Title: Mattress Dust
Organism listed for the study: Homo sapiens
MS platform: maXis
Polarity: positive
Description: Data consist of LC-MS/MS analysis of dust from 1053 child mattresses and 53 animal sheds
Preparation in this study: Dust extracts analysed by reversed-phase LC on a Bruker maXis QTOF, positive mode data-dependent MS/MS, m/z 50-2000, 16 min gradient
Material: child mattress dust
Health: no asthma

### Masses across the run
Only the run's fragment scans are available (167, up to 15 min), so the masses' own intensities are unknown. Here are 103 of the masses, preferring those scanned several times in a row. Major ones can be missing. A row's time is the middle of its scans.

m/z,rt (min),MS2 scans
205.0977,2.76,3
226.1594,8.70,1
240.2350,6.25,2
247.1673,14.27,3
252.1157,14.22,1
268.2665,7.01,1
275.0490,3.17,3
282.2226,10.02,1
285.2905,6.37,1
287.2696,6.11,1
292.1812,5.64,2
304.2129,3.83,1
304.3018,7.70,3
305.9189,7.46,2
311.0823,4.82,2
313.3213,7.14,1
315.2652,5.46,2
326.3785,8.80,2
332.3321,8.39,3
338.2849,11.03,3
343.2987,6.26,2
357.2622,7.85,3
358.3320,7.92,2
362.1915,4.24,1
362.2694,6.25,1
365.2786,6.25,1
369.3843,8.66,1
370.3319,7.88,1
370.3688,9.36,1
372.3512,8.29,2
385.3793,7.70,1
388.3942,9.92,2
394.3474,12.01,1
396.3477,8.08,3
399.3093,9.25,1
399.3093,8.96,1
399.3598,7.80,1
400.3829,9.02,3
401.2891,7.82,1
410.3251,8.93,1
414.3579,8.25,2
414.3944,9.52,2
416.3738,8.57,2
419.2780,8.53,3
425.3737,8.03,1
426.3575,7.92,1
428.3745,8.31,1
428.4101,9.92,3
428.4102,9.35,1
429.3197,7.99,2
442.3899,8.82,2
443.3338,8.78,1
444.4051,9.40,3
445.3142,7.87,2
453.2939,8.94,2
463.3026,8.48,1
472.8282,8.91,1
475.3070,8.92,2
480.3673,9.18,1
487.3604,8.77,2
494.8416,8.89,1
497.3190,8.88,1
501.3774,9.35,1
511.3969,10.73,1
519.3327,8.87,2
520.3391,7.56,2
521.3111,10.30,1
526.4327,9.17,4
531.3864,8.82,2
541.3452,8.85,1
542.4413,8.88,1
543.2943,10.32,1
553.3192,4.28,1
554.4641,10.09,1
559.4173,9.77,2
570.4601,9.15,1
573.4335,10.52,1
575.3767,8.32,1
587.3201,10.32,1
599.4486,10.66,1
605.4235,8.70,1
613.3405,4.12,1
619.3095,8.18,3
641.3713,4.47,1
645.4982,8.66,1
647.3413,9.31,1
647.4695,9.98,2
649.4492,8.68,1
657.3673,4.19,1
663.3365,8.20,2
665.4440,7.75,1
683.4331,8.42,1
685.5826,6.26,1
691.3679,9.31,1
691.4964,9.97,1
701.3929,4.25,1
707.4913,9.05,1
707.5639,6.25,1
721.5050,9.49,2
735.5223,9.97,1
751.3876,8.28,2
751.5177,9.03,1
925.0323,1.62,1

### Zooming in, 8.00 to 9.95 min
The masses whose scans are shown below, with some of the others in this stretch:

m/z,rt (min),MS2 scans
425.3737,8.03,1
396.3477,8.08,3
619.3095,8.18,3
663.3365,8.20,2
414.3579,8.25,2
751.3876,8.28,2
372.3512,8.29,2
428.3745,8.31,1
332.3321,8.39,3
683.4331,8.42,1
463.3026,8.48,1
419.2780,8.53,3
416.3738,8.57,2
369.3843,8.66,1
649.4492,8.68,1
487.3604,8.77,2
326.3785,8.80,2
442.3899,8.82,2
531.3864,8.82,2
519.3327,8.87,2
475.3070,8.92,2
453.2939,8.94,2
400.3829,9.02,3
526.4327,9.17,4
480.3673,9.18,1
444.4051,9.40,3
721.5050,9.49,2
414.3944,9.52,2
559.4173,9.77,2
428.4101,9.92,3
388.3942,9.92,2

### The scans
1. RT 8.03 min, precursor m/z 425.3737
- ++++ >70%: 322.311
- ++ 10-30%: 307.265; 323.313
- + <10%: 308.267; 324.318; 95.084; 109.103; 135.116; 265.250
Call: [M+H]+ of C25H48N2O3; a weak lead is CCCCCCCCC=CCCCCCCCC(=O)NCCC[N+](C)(C)CC(=O)[O-] or something close to it. Estimated probability 0.68.
Peaks: 322.311 C21H40NO+; 307.265 C20H35O2+

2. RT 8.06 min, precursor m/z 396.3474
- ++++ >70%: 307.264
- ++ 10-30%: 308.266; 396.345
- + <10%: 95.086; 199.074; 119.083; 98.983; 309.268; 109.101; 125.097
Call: Tentative composition C24H46NO3+. Estimated probability 0.63.
Peaks: 396.345 C24H46NO3+ precursor; 307.264 C20H35O2+ (loss of C4H11NO); 95.086 C7H11+
Ranked candidates for C24H46NO3 [M]+: CCCCCC=CCC=CCCCCCCCC(=O)OCC[N+](C)(C)CCO (in silico) 0.16; other 0.84

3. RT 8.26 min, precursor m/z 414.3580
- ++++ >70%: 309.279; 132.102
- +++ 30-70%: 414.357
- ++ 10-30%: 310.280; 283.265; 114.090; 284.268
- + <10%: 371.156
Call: The ion is C24H48NO4+. Estimated probability 1.00. Likely class: Fatty Acyls.
Peaks: 414.357 C24H48NO4+ precursor; 309.279 C20H37O2+; 283.265 C18H35O2+; 132.102 C6H14NO2+; 114.090 C6H12NO+

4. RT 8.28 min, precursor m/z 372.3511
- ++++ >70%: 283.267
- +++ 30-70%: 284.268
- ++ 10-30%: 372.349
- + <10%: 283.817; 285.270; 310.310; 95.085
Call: The ion is C22H46NO3+. Much of the strong signal is not assigned to this ion.

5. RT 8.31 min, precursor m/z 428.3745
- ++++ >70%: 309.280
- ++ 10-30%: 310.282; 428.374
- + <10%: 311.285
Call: [M]+ of C25H50NO4; a weak lead is CCCCCCCCC=CCCCCCCCC(=O)OCC[N+](C)(CCO)CCO or something close to it. Estimated probability 0.59.
Peaks: 428.374 C25H50NO4+ precursor; 309.280 C20H37O2+

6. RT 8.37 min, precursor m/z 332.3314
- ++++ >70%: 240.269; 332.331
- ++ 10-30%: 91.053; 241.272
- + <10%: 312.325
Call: [M]+ of C23H42N: Benzyl-dimethyl-tetradecylammonium, CCCCCCCCCCCCCC[N+](C)(C)Cc1ccccc1, or an isomer much like it. Estimated probability 0.97.
Peaks: 332.331 C23H42N+ precursor; 240.269 C16H34N+ (loss of C7H8); 91.053 C7H7+

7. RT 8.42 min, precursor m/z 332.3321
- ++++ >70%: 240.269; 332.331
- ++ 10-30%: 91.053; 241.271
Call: [M]+ of C23H42N: Benzyl-dimethyl-tetradecylammonium, CCCCCCCCCCCCCC[N+](C)(C)Cc1ccccc1, or an isomer much like it. Estimated probability 0.97.
Peaks: 332.331 C23H42N+ precursor; 240.269 C16H34N+ (loss of C7H8); 91.053 C7H7+

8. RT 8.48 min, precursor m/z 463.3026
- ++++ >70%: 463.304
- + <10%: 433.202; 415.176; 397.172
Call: The ion is C25H44NaO6+. This ion alone may not settle the call.

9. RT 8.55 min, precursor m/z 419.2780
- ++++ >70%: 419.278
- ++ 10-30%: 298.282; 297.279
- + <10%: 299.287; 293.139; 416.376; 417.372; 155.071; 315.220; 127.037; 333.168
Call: Tentative composition C23H40NaO5+. This ion alone may not settle the call.

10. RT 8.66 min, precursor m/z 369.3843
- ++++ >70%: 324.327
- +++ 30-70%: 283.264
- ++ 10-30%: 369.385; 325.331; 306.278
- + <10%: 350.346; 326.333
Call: Likely Stearamidopropyl dimethylamine, CCCCCCCCCCCCCCCCCC(=O)NCCCN(C)C or a close isomer (C23H48N2O, [M+H]+). Estimated probability 0.78.
Peaks: 369.385 C23H49N2O+ precursor; 324.327 C21H42NO+ (loss of C2H7N)

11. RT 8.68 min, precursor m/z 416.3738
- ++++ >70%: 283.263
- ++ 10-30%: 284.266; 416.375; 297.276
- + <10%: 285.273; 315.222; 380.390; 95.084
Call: Tentative composition C24H50NO4+. Estimated probability 0.71.
Peaks: 416.375 C24H50NO4+ precursor; 297.276 C19H37O2+; 283.263 C18H35O2+

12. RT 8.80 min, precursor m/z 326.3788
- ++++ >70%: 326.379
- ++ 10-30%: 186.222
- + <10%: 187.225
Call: [M]+ of C22H48N: Didecyl-dimethylammonium, CCCCCCCCCC[N+](C)(C)CCCCCCCCCC, or an isomer much like it. Estimated probability 0.96.
Peaks: 326.379 C22H48N+ precursor; 186.222 C12H28N+

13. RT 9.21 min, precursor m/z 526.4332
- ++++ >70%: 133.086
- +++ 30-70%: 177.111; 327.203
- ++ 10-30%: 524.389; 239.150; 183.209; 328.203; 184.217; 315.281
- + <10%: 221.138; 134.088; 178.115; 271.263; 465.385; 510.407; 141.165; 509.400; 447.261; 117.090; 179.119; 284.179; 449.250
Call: Ion C27H60NO8+, likely [M+NH4]+ of C27H56O8; structure open. Estimated probability 0.97. Likely class: Organooxygen compounds.
Peaks: 509.400 C27H57O8+ (loss of NH3); 327.203 C14H31O8+; 271.263 C17H35O2+; 239.150 C10H23O6+; 183.209 C13H27+; 141.165 C10H21+; 117.090 C6H13O2+
Ranked candidates for C27H56O8 [M+NH4]+: CCCCCCCCCCCCCOCCOCCOCCOCCOCCOCCOCCO 0.23; CC(C)CCCCCCCCCCOCCOCCOCCOCCOCCOCCOCCO 0.15; other 0.62

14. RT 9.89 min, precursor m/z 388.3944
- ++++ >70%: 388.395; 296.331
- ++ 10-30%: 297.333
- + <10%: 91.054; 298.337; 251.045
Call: [M]+ of C27H50N: N-Benzyldimethylstearyl ammonium, CCCCCCCCCCCCCCCCCC[N+](C)(C)Cc1ccccc1, or an isomer much like it. Estimated probability 0.92. Likely class: Benzene and substituted derivatives.
Peaks: 388.395 C27H50N+ precursor; 296.331 C20H42N+ (loss of C7H8); 91.054 C7H7+

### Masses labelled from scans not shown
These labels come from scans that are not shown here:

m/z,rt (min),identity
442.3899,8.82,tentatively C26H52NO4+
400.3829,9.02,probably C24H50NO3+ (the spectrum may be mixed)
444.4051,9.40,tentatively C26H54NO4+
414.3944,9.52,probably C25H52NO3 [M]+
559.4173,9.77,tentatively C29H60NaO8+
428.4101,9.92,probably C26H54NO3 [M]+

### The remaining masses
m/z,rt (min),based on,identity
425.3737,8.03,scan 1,"tentatively CCCCCCCCC=CCCCCCCCC(=O)NCCC[N+](C)(C)CC(=O)[O-] or an isomer, C25H48N2O3 [M+H]+, usually a lab contaminant"
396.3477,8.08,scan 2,tentatively C24H46NO3+
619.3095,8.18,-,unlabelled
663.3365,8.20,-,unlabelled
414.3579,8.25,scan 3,C24H48NO4+
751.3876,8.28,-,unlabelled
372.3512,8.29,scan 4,probably C22H46NO3+ (the spectrum may be mixed)
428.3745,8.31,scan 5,"tentatively CCCCCCCCC=CCCCCCCCC(=O)OCC[N+](C)(CCO)CCO or an isomer, C25H50NO4 [M]+, usually a lab contaminant"
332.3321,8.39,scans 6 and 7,"Benzyl-dimethyl-tetradecylammonium or an isomer, C23H42N [M]+, usually a lab contaminant"
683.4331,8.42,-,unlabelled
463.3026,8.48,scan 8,probably C25H44NaO6+
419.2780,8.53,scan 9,tentatively C23H40NaO5+
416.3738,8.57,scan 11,tentatively C24H50NO4+
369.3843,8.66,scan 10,"likely Stearamidopropyl dimethylamine or an isomer, C23H48N2O [M+H]+, usually a lab contaminant"
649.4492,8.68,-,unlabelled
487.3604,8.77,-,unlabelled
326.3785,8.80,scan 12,"Didecyl-dimethylammonium or an isomer, C22H48N [M]+, usually a lab contaminant"
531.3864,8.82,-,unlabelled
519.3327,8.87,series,"probably a PEG-type polymer or detergent, in a series 44.026 Da apart in neutral mass"
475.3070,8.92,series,"probably a PEG-type polymer or detergent, in a series 44.026 Da apart in neutral mass"
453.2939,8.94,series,"probably a PEG-type polymer or detergent, in a series 44.026 Da apart in neutral mass"
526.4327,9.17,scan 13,probably C27H56O8 [M+NH4]+
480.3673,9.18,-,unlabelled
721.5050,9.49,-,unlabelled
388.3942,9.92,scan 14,"N-Benzyldimethylstearyl ammonium or an isomer, C27H50N [M]+, usually a lab contaminant"